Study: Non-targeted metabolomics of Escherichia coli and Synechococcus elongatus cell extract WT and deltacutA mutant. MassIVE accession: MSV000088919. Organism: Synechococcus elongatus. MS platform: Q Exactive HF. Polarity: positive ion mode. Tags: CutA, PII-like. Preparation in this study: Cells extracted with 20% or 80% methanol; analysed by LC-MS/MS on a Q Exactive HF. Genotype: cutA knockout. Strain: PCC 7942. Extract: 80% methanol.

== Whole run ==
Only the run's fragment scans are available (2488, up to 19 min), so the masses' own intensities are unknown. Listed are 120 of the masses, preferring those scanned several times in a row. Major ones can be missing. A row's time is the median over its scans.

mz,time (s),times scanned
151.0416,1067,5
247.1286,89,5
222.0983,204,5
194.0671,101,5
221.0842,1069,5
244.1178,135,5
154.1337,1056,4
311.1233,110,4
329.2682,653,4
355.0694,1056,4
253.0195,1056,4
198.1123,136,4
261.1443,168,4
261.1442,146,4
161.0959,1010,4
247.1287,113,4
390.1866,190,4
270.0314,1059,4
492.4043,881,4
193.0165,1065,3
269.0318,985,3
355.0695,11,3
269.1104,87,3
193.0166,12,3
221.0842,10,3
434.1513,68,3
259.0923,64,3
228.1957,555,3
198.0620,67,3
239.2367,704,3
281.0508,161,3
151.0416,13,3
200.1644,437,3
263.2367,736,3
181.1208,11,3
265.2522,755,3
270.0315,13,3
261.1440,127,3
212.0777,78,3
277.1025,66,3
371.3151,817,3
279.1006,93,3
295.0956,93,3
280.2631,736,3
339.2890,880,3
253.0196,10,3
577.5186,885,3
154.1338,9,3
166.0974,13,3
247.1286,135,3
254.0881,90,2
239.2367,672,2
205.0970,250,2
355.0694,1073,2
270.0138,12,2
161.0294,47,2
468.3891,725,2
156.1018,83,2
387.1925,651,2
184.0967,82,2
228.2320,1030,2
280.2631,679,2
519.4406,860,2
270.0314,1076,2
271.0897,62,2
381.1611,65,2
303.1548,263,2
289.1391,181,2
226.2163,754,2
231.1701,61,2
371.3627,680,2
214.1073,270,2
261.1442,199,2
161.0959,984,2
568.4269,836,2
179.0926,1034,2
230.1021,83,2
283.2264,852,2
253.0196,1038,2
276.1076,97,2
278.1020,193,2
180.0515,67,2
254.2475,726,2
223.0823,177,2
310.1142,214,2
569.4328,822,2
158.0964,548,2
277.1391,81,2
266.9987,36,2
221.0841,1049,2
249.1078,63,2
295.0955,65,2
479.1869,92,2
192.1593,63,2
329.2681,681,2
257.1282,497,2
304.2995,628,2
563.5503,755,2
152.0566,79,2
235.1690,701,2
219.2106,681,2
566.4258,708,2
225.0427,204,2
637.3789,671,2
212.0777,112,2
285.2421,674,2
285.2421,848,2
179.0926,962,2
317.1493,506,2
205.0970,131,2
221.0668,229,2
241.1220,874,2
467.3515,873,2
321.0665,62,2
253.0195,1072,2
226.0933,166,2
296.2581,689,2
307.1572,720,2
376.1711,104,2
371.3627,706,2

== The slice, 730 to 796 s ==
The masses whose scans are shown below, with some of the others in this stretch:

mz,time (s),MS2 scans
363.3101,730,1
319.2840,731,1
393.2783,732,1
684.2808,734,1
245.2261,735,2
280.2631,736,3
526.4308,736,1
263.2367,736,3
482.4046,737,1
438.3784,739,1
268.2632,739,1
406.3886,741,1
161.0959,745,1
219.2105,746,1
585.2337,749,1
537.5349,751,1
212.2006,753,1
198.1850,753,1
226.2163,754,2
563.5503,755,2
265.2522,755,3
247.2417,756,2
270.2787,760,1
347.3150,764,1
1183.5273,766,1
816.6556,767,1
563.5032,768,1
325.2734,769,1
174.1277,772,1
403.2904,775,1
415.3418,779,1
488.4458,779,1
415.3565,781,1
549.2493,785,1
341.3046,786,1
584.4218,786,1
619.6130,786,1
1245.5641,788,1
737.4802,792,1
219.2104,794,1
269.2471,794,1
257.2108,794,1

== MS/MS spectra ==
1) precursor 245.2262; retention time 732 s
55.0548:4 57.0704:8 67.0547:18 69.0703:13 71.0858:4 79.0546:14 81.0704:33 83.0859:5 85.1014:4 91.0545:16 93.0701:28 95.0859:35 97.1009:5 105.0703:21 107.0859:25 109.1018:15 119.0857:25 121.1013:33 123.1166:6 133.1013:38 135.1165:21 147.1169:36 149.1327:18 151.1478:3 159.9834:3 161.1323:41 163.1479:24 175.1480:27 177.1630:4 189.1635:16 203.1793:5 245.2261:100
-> Ion formula C18H29+; adduct and structure open. Confidence 1.00.
Peak formulas, by exact mass:
- 245.2261 C18H29+ (precursor)
- 203.1793 C15H23+ loss of C3H6
- 189.1635 C14H21+ loss of C4H8
- 175.1480 C13H19+ loss of C5H10
- 163.1479 C12H19+ loss of C6H10
- 161.1323 C12H17+ loss of C6H12
- 151.1478 C11H19+ loss of C7H10
- 149.1327 C11H17+ loss of C7H12
- 147.1169 C11H15+ loss of C7H14
- 135.1165 C10H15+
- 133.1013 C10H13+
- 123.1166 C9H15+
- 121.1013 C9H13+
- 119.0857 C9H11+
- 109.1018 C8H13+
- 107.0859 C8H11+
- 105.0703 C8H9+
- 97.1009 C7H13+
- 95.0859 C7H11+
- 93.0701 C7H9+
- 91.0545 C7H7+
- 85.1014 C6H13+
- 83.0859 C6H11+
- 81.0704 C6H9+
- 79.0546 C6H7+
- 71.0858 C5H11+
- 69.0703 C5H9+
- 67.0547 C5H7+
- 57.0704 C4H9+
- 55.0548 C4H7+

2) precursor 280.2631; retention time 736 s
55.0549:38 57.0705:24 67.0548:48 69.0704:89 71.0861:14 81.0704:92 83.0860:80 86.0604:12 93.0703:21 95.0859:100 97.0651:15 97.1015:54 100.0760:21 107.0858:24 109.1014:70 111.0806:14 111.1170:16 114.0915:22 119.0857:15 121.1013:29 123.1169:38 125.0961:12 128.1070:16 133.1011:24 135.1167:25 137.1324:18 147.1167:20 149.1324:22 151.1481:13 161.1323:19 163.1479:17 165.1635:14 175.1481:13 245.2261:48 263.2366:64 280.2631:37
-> Tentatively the lipid FA 18:2 amide (C18H33NO, [M+H]+). Confidence 0.66.
Peak formulas, by exact mass:
- 280.2631 C18H34NO+ (precursor)
- 263.2366 C18H31O+ loss of NH3
- 245.2261 C18H29+ loss of H2O + NH3
- 165.1635 C12H21+
- 163.1479 C12H19+
- 151.1481 C11H19+
- 149.1324 C11H17+
- 147.1167 C11H15+
- 137.1324 C10H17+
- 135.1167 C10H15+
- 133.1011 C10H13+
- 128.1070 C7H14NO+
- 125.0961 C8H13O+
- 123.1169 C9H15+
- 121.1013 C9H13+
- 119.0857 C9H11+
- 114.0915 C6H12NO+
- 111.1170 C8H15+
- 111.0806 C7H11O+
- 109.1014 C8H13+
- 107.0858 C8H11+
- 100.0760 C5H10NO+
- 97.1015 C7H13+
- 97.0651 C6H9O+
- 95.0859 C7H11+
- 93.0703 C7H9+
- 86.0604 C4H8NO+
- 83.0860 C6H11+
- 81.0704 C6H9+
- 71.0861 C5H11+
- 69.0704 C5H9+
- 67.0548 C5H7+
- 57.0705 C4H9+
- 55.0549 C4H7+

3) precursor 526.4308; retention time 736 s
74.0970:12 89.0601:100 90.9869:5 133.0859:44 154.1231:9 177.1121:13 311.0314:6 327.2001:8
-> C27H60NO8+; most likely C27H56O8 as [M+NH4]+. No structure assigned. Confidence 0.96. Class: Organooxygen compounds.
Peak formulas, by exact mass:
- 154.1231 C9H16NO+
Candidates for C27H56O8 [M+NH4]+, with the chance of each:
- 19% CCCCCCCCCCCCCOCCOCCOCCOCCOCCOCCOCCO
- 10% CCCCCCCCCCCC(C)OCCOCCOCCOCCOCCOCCOCCO (in silico)
- 71% none of these

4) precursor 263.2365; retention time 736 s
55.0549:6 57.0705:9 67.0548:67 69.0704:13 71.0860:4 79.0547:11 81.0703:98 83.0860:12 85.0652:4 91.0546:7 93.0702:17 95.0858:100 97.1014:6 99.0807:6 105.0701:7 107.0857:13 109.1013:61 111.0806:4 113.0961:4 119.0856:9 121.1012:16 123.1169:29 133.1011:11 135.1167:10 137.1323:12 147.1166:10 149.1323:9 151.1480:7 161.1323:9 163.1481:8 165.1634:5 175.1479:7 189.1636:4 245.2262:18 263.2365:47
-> Appears at about the same time as scan 2, and the two masses fit one molecule, C18H33NO, as [M+H]+ there and [M+H-NH3]+ here. That would make the ion C18H31O+.
Peak formulas, by exact mass:
- 263.2365 C18H31O+ (precursor)
- 245.2262 C18H29+ loss of H2O
- 189.1636 C14H21+ loss of C4H10O
- 175.1479 C13H19+ loss of C5H12O
- 165.1634 C12H21+ loss of C6H10O
- 163.1481 C12H19+
- 161.1323 C12H17+
- 151.1480 C11H19+
- 149.1323 C11H17+
- 147.1166 C11H15+
- 137.1323 C10H17+
- 135.1167 C10H15+
- 133.1011 C10H13+
- 123.1169 C9H15+
- 121.1012 C9H13+
- 119.0856 C9H11+
- 113.0961 C7H13O+
- 111.0806 C7H11O+
- 109.1013 C8H13+
- 107.0857 C8H11+
- 105.0701 C8H9+
- 99.0807 C6H11O+
- 97.1014 C7H13+
- 95.0858 C7H11+
- 93.0702 C7H9+
- 91.0546 C7H7+
- 85.0652 C5H9O+
- 83.0860 C6H11+
- 81.0703 C6H9+
- 79.0547 C6H7+
- 71.0860 C5H11+
- 69.0704 C5H9+
- 67.0548 C5H7+
- 57.0705 C4H9+
- 55.0549 C4H7+

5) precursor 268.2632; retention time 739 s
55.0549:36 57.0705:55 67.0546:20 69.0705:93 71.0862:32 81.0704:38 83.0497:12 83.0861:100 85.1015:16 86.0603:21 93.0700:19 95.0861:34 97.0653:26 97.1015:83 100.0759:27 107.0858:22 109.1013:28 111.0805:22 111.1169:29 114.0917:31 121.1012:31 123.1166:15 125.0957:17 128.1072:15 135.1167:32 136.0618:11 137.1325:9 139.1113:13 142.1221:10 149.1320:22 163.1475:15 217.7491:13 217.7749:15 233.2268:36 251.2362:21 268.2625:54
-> Ion formula C17H34NO+; adduct and structure open. Confidence 1.00. Class: Fatty Acyls.
Peak formulas, by exact mass:
- 268.2625 C17H34NO+ (precursor)
- 233.2268 C17H29+ loss of H2O + NH3
- 142.1221 C8H16NO+
- 139.1113 C9H15O+
- 137.1325 C10H17+
- 135.1167 C10H15+
- 128.1072 C7H14NO+
- 125.0957 C8H13O+
- 123.1166 C9H15+
- 121.1012 C9H13+
- 114.0917 C6H12NO+
- 111.1169 C8H15+
- 111.0805 C7H11O+
- 109.1013 C8H13+
- 107.0858 C8H11+
- 100.0759 C5H10NO+
- 97.1015 C7H13+
- 97.0653 C6H9O+
- 95.0861 C7H11+
- 93.0700 C7H9+
- 86.0603 C4H8NO+
- 85.1015 C6H13+
- 83.0861 C6H11+
- 83.0497 C5H7O+
- 81.0704 C6H9+
- 71.0862 C5H11+
- 69.0705 C5H9+
- 67.0546 C5H7+
- 57.0705 C4H9+
- 55.0549 C4H7+

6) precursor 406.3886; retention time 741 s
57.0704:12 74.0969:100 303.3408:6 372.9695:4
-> Low-mass fragments fit 74.0969 C4H12N+, 57.0704 C4H9+.

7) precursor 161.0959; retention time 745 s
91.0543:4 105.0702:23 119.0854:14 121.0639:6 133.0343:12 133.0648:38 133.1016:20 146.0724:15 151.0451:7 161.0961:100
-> Ion formula C11H13O+; adduct and structure open. Confidence 0.99.
Peak formulas, by exact mass:
- 161.0961 C11H13O+ (precursor)
- 146.0724 C10H10O+•
- 133.1016 C10H13+ loss of CO
- 133.0648 C9H9O+ loss of C2H4
- 119.0854 C9H11+ loss of C2H2O
- 105.0702 C8H9+ loss of C3H4O
- 91.0543 C7H7+ loss of C4H6O

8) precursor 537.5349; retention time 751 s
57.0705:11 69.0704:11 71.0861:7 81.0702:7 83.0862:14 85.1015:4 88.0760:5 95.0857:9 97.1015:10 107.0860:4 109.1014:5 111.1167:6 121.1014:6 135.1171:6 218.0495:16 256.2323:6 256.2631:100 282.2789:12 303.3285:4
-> Ion formula C34H69N2O2+; adduct and structure open. Confidence 0.90. Class: Fatty Acyls.
Peak formulas, by exact mass:
- 282.2789 C18H36NO+
- 256.2631 C16H34NO+
- 135.1171 C10H15+
- 121.1014 C9H13+
- 111.1167 C8H15+
- 109.1014 C8H13+
- 107.0860 C8H11+
- 97.1015 C7H13+
- 95.0857 C7H11+
- 88.0760 C4H10NO+
- 85.1015 C6H13+
- 83.0862 C6H11+
- 81.0702 C6H9+
- 71.0861 C5H11+
- 69.0704 C5H9+
- 57.0705 C4H9+

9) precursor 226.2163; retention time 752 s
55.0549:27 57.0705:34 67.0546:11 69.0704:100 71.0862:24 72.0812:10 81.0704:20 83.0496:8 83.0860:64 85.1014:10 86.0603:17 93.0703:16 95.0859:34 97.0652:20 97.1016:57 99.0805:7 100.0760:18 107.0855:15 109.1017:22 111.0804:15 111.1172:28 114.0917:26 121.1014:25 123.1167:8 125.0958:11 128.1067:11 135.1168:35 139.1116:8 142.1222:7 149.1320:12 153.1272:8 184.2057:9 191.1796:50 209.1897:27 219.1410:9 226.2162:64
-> Ion formula C14H28NO+; adduct and structure open. Confidence 1.00. Class: Fatty Acyls.
Peak formulas, by exact mass:
- 226.2162 C14H28NO+ (precursor)
- 209.1897 C14H25O+ loss of NH3
- 191.1796 C14H23+ loss of H2O + NH3
- 184.2057 C12H26N+ loss of C2H2O
- 153.1272 C10H17O+ loss of C4H11N
- 149.1320 C11H17+
- 142.1222 C8H16NO+ loss of C6H12
- 139.1116 C9H15O+ loss of C5H13N
- 128.1067 C7H14NO+ loss of C7H14
- 125.0958 C8H13O+
- 123.1167 C9H15+
- 121.1014 C9H13+
- 114.0917 C6H12NO+
- 111.1172 C8H15+
- 111.0804 C7H11O+
- 109.1017 C8H13+
- 107.0855 C8H11+
- 100.0760 C5H10NO+
- 99.0805 C6H11O+
- 97.1016 C7H13+
- 97.0652 C6H9O+
- 95.0859 C7H11+
- 93.0703 C7H9+
- 86.0603 C4H8NO+
- 85.1014 C6H13+
- 83.0860 C6H11+
- 83.0496 C5H7O+
- 81.0704 C6H9+
- 72.0812 C4H10N+
- 71.0862 C5H11+
- 69.0704 C5H9+
- 67.0546 C5H7+
- 57.0705 C4H9+
- 55.0549 C4H7+

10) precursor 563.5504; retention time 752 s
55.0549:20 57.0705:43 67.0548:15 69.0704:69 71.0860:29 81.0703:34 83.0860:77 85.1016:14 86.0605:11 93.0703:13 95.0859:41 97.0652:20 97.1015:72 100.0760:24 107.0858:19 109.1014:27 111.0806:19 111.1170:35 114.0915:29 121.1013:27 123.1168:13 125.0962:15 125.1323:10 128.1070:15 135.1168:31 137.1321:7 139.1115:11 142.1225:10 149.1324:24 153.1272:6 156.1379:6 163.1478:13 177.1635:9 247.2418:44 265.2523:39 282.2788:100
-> Ion formula C36H71N2O2+; adduct and structure open. Confidence 1.00. Class: Fatty Acyls.
Peak formulas, by exact mass:
- 282.2788 C18H36NO+
- 265.2523 C18H33O+
- 247.2418 C18H31+
- 177.1635 C13H21+
- 163.1478 C12H19+
- 156.1379 C9H18NO+
- 153.1272 C10H17O+
- 149.1324 C11H17+
- 142.1225 C8H16NO+
- 139.1115 C9H15O+
- 137.1321 C10H17+
- 135.1168 C10H15+
- 128.1070 C7H14NO+
- 125.1323 C9H17+
- 125.0962 C8H13O+
- 123.1168 C9H15+
- 121.1013 C9H13+
- 114.0915 C6H12NO+
- 111.1170 C8H15+
- 111.0806 C7H11O+
- 109.1014 C8H13+
- 107.0858 C8H11+
- 100.0760 C5H10NO+
- 97.1015 C7H13+
- 97.0652 C6H9O+
- 95.0859 C7H11+
- 93.0703 C7H9+
- 86.0605 C4H8NO+
- 85.1016 C6H13+
- 83.0860 C6H11+
- 81.0703 C6H9+
- 71.0860 C5H11+
- 69.0704 C5H9+
- 67.0548 C5H7+
- 57.0705 C4H9+
- 55.0549 C4H7+

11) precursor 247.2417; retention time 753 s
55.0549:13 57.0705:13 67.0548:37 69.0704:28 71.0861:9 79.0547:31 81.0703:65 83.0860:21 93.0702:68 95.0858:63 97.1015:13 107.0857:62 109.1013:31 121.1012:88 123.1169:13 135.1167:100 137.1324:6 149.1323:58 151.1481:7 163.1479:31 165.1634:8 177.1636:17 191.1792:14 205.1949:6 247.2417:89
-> Ion formula C18H31+; adduct and structure open. Confidence 1.00.
Peak formulas, by exact mass:
- 247.2417 C18H31+ (precursor)
- 205.1949 C15H25+ loss of C3H6
- 191.1792 C14H23+ loss of C4H8
- 177.1636 C13H21+ loss of C5H10
- 165.1634 C12H21+ loss of C6H10
- 163.1479 C12H19+ loss of C6H12
- 151.1481 C11H19+ loss of C7H12
- 149.1323 C11H17+ loss of C7H14
- 137.1324 C10H17+
- 135.1167 C10H15+
- 123.1169 C9H15+
- 121.1012 C9H13+
- 109.1013 C8H13+
- 107.0857 C8H11+
- 97.1015 C7H13+
- 95.0858 C7H11+
- 93.0702 C7H9+
- 83.0860 C6H11+
- 81.0703 C6H9+
- 79.0547 C6H7+
- 71.0861 C5H11+
- 69.0704 C5H9+
- 67.0548 C5H7+
- 57.0705 C4H9+
- 55.0549 C4H7+

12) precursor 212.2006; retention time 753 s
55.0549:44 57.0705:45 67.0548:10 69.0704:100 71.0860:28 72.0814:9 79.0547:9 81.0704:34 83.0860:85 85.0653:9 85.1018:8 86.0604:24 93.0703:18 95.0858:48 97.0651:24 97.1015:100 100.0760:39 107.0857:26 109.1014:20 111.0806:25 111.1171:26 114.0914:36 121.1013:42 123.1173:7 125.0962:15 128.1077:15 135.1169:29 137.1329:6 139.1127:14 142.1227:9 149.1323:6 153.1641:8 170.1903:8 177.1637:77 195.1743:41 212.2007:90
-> Ion formula C13H26NO+; adduct and structure open. Confidence 1.00.
Peak formulas, by exact mass:
- 212.2007 C13H26NO+ (precursor)
- 195.1743 C13H23O+ loss of NH3
- 177.1637 C13H21+ loss of H2O + NH3
- 170.1903 C11H24N+ loss of C2H2O
- 153.1641 C11H21+ loss of C2H5NO
- 149.1323 C11H17+
- 142.1227 C8H16NO+ loss of C5H10
- 139.1127 C9H15O+ loss of C4H11N
- 137.1329 C10H17+ loss of C3H9NO
- 135.1169 C10H15+
- 128.1077 C7H14NO+ loss of C6H12
- 125.0962 C8H13O+ loss of C5H13N
- 123.1173 C9H15+ loss of C4H11NO
- 114.0914 C6H12NO+ loss of C7H14
- 111.1171 C8H15+
- 111.0806 C7H11O+
- 109.1014 C8H13+
- 107.0857 C8H11+
- 100.0760 C5H10NO+
- 97.1015 C7H13+
- 97.0651 C6H9O+
- 95.0858 C7H11+
- 93.0703 C7H9+
- 86.0604 C4H8NO+
- 85.1018 C6H13+
- 85.0653 C5H9O+
- 83.0860 C6H11+
- 81.0704 C6H9+
- 79.0547 C6H7+
- 72.0814 C4H10N+
- 71.0860 C5H11+
- 69.0704 C5H9+
- 67.0548 C5H7+
- 57.0705 C4H9+
- 55.0549 C4H7+

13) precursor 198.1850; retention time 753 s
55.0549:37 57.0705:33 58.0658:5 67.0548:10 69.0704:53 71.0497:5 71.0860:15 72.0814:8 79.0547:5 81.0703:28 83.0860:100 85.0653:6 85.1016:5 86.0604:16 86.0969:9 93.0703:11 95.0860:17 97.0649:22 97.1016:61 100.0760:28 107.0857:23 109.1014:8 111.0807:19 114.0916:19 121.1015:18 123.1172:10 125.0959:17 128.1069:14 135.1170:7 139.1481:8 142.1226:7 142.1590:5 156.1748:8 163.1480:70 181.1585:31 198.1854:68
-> Ion formula C12H24NO+; adduct and structure open. Confidence 1.00. Class: Fatty Acyls.
Peak formulas, by exact mass:
- 198.1854 C12H24NO+ (precursor)
- 181.1585 C12H21O+ loss of NH3
- 163.1480 C12H19+ loss of H2O + NH3
- 156.1748 C10H22N+ loss of C2H2O
- 142.1590 C9H20N+ loss of C3H4O
- 142.1226 C8H16NO+ loss of C4H8
- 139.1481 C10H19+ loss of C2H5NO
- 135.1170 C10H15+
- 128.1069 C7H14NO+ loss of C5H10
- 125.0959 C8H13O+ loss of C4H11N
- 123.1172 C9H15+ loss of C3H9NO
- 121.1015 C9H13+
- 114.0916 C6H12NO+ loss of C6H12
- 111.0807 C7H11O+ loss of C5H13N
- 109.1014 C8H13+ loss of C4H11NO
- 107.0857 C8H11+
- 100.0760 C5H10NO+ loss of C7H14
- 97.1016 C7H13+
- 97.0649 C6H9O+
- 95.0860 C7H11+
- 93.0703 C7H9+
- 86.0969 C5H12N+
- 86.0604 C4H8NO+
- 85.1016 C6H13+
- 85.0653 C5H9O+
- 83.0860 C6H11+
- 81.0703 C6H9+
- 79.0547 C6H7+
- 72.0814 C4H10N+
- 71.0860 C5H11+
- 71.0497 C4H7O+
- 69.0704 C5H9+
- 67.0548 C5H7+
- 58.0658 C3H8N+
- 57.0705 C4H9+
- 55.0549 C4H7+
Candidates for C12H25NO2 [M+H-H2O]+, with the chance of each:
- 7% 3-hydroxydodecanamide, CCCCCCCCCC(O)CC(N)=O
- 3% CCCCCCC(O)CCCCC(N)=O (in silico)
- 90% none of these

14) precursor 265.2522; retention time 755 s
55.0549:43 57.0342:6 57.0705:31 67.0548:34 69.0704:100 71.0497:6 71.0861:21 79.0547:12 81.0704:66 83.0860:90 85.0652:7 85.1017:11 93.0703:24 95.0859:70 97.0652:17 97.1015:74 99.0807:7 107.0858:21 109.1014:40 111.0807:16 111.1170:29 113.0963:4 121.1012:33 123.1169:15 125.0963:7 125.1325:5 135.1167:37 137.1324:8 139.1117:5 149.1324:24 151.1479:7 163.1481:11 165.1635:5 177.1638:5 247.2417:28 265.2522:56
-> Ion formula C18H33O+; adduct and structure open. Confidence 1.00. Class: Fatty Acyls.
Peak formulas, by exact mass:
- 265.2522 C18H33O+ (precursor)
- 247.2417 C18H31+ loss of H2O
- 177.1638 C13H21+ loss of C5H12O
- 165.1635 C12H21+
- 163.1481 C12H19+
- 151.1479 C11H19+
- 149.1324 C11H17+
- 139.1117 C9H15O+
- 137.1324 C10H17+
- 135.1167 C10H15+
- 125.1325 C9H17+
- 125.0963 C8H13O+
- 123.1169 C9H15+
- 121.1012 C9H13+
- 113.0963 C7H13O+
- 111.1170 C8H15+
- 111.0807 C7H11O+
- 109.1014 C8H13+
- 107.0858 C8H11+
- 99.0807 C6H11O+
- 97.1015 C7H13+
- 97.0652 C6H9O+
- 95.0859 C7H11+
- 93.0703 C7H9+
- 85.1017 C6H13+
- 85.0652 C5H9O+
- 83.0860 C6H11+
- 81.0704 C6H9+
- 79.0547 C6H7+
- 71.0861 C5H11+
- 71.0497 C4H7O+
- 69.0704 C5H9+
- 67.0548 C5H7+
- 57.0705 C4H9+
- 57.0342 C3H5O+
- 55.0549 C4H7+

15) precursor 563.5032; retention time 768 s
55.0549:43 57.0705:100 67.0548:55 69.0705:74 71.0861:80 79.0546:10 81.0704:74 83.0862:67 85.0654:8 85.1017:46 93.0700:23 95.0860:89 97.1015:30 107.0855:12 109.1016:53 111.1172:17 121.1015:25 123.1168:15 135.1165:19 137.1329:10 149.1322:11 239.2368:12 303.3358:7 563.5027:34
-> C36H67O4+; most likely C36H68O5 as [M+H-H2O]+. No structure assigned. Confidence 0.96. Class: Glycerolipids.
Peak formulas, by exact mass:
- 563.5027 C36H67O4+ (precursor)
- 239.2368 C16H31O+
- 149.1322 C11H17+
- 137.1329 C10H17+
- 135.1165 C10H15+
- 123.1168 C9H15+
- 121.1015 C9H13+
- 111.1172 C8H15+
- 109.1016 C8H13+
- 107.0855 C8H11+
- 97.1015 C7H13+
- 95.0860 C7H11+
- 93.0700 C7H9+
- 85.1017 C6H13+
- 85.0654 C5H9O+
- 83.0862 C6H11+
- 81.0704 C6H9+
- 79.0546 C6H7+
- 71.0861 C5H11+
- 69.0705 C5H9+
- 67.0548 C5H7+
- 57.0705 C4H9+
- 55.0549 C4H7+

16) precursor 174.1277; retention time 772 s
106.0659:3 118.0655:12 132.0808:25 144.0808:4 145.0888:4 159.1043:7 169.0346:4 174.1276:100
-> Level 2: 2,2,4-Trimethyl-1,2-dihydroquinoline | C12H15N | [M+H]+ | CC1=CC(C)(C)Nc2ccccc21. (Quinolines and derivatives).
Peak formulas, by exact mass:
- 174.1276 C12H16N+ (precursor)
- 159.1043 C11H13N+•
- 145.0888 C10H11N+•
- 144.0808 C10H10N+ loss of C2H6
- 132.0808 C9H10N+ loss of C3H6
- 118.0655 C8H8N+ loss of C4H8

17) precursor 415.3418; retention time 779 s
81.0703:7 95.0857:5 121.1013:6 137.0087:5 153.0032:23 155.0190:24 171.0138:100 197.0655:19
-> Low-mass fragments fit 121.1013 C9H13+, 81.0703 C6H9+.

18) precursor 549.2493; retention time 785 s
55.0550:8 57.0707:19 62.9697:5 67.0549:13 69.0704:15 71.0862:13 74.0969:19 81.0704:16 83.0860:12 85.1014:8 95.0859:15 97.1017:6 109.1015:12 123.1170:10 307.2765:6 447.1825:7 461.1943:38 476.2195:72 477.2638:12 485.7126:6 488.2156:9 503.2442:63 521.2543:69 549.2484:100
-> Tentative composition C33H33N4O4+. Confidence 0.68.
Peak formulas, by exact mass:
- 549.2484 C33H33N4O4+ (precursor)
- 521.2543 C32H33N4O3+ loss of CO
- 503.2442 C32H31N4O2+ loss of CH2O2
- 447.1825 C28H23N4O2+
- 123.1170 C9H15+
- 109.1015 C8H13+
- 97.1017 C7H13+
- 95.0859 C7H11+
- 85.1014 C6H13+
- 83.0860 C6H11+
- 81.0704 C6H9+
- 74.0969 C4H12N+
- 71.0862 C5H11+
- 69.0704 C5H9+
- 67.0549 C5H7+
- 57.0707 C4H9+
- 55.0550 C4H7+
Candidates for C33H32N4O4 [M+H]+, with the chance of each:
- 8% C=CC1=C(C)c2cc3[nH]c(c4c5[nH]c(cc6nc(cc1n2)C(C)=C6CC)c(C)c5C(=O)OC4=O)C(CCC=O)C3C (in silico)
- 6% C=Cc1c(C)c2cc3[nH]c(cc4nc(cc5nc(cc1[nH]2)C(C)=C5CCC(=O)O)C(CC(=O)O)=C4C)c(C)c3C=C
- 86% none of these

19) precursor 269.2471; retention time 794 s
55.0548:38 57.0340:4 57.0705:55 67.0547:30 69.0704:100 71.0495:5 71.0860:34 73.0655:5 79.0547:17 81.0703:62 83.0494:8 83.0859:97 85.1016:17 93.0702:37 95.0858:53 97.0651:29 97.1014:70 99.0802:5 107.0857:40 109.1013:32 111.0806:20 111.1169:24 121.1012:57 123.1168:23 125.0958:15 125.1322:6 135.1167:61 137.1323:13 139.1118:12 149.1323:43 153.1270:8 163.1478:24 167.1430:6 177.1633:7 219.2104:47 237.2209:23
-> Ion formula C17H33O2+; adduct and structure open. Confidence 1.00. Class: Fatty Acyls.
Peak formulas, by exact mass:
- 237.2209 C16H29O+ loss of CH4O
- 219.2104 C16H27+
- 167.1430 C11H19O+
- 153.1270 C10H17O+
- 139.1118 C9H15O+
- 137.1323 C10H17+
- 135.1167 C10H15+
- 125.1322 C9H17+
- 125.0958 C8H13O+
- 123.1168 C9H15+
- 121.1012 C9H13+
- 111.1169 C8H15+
- 111.0806 C7H11O+
- 109.1013 C8H13+
- 107.0857 C8H11+
- 99.0802 C6H11O+
- 97.1014 C7H13+
- 97.0651 C6H9O+
- 95.0858 C7H11+
- 93.0702 C7H9+
- 85.1016 C6H13+
- 83.0859 C6H11+
- 83.0494 C5H7O+
- 81.0703 C6H9+
- 79.0547 C6H7+
- 73.0655 C4H9O+
- 71.0860 C5H11+
- 71.0495 C4H7O+
- 69.0704 C5H9+
- 67.0547 C5H7+
- 57.0705 C4H9+
- 57.0340 C3H5O+
- 55.0548 C4H7+
Candidates for C17H34O3 [M+H-H2O]+, with the chance of each:
- 7% methyl 7-hydroxyhexadecanoate, CCCCCCCCCC(O)CCCCCC(=O)OC
- 7% methyl 10-hydroxyhexadecanoate, CCCCCCC(O)CCCCCCCCC(=O)OC
- 6% methyl 8-hydroxyhexadecanoate, CCCCCCCCC(O)CCCCCCC(=O)OC
- 5% methyl 6-hydroxyhexadecanoate, CCCCCCCCCCC(O)CCCCC(=O)OC
- 3% methyl 9-hydroxyhexadecanoate, CCCCCCCC(O)CCCCCCCC(=O)OC
- 72% none of these

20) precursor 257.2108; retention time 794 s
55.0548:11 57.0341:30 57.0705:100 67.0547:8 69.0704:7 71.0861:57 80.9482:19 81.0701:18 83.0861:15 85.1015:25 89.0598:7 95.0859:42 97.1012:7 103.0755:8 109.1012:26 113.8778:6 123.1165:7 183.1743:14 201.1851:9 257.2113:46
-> MG 12:0, C15H30O4, [M+H-H2O]+ (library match). The spectrum gives chain length, not branching or attachment site. Belongs to monoacylglycerol.
Peak formulas, by exact mass:
- 257.2113 C15H29O3+ (precursor)
- 201.1851 C12H25O2+ loss of C3H4O
- 183.1743 C12H23O+ loss of C3H6O2
- 123.1165 C9H15+
- 109.1012 C8H13+
- 103.0755 C5H11O2+
- 97.1012 C7H13+
- 95.0859 C7H11+
- 85.1015 C6H13+
- 83.0861 C6H11+
- 81.0701 C6H9+
- 71.0861 C5H11+
- 69.0704 C5H9+
- 67.0547 C5H7+
- 57.0705 C4H9+
- 57.0341 C3H5O+
- 55.0548 C4H7+

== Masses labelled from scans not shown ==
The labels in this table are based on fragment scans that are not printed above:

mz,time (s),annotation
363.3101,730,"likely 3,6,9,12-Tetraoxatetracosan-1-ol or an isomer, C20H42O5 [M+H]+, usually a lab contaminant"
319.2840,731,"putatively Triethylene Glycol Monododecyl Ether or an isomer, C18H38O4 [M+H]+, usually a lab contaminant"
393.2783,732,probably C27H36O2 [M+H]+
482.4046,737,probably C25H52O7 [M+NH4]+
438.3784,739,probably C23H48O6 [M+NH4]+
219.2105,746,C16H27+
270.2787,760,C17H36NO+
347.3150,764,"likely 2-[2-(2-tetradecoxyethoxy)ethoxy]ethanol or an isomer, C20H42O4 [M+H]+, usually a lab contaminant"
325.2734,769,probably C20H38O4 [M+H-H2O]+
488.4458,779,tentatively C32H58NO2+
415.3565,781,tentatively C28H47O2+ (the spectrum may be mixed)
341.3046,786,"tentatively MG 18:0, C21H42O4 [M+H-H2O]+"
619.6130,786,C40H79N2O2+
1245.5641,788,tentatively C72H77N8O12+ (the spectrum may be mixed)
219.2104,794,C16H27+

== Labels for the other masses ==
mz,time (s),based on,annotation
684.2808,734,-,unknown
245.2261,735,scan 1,C18H29+
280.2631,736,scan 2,"tentatively FA 18:2 amide, C18H33NO [M+H]+"
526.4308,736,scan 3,probably C27H56O8 [M+NH4]+
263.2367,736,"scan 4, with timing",probably [M+H-NH3]+ of the molecule that gives 280.2631 (tentatively FA 18:2 amide)
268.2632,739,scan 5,C17H34NO+
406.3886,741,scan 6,unknown
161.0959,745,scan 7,C11H13O+
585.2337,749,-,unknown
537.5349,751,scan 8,C34H69N2O2+
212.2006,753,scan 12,C13H26NO+
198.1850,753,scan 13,C12H24NO+
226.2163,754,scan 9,C14H28NO+
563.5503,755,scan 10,C36H71N2O2+
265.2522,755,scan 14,C18H33O+
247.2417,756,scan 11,C18H31+
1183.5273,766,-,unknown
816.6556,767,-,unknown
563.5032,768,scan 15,probably C36H68O5 [M+H-H2O]+
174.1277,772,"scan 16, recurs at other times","putatively 2,2,4-Trimethyl-1,2-dihydroquinoline, C12H15N [M+H]+, usually a lab contaminant (perhaps background, or a peak's tail)"
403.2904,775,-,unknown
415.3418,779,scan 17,unknown
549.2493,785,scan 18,tentatively C33H33N4O4+
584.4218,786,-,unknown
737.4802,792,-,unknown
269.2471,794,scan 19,C17H33O2+
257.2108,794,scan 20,"putatively MG 12:0, C15H30O4 [M+H-H2O]+"

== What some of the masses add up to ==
- At 736 s, 2 masses probably come from one molecule, tentatively FA 18:2 amide (C18H33NO): 280.2631 [M+H]+ and 263.2367 [M+H-NH3]+.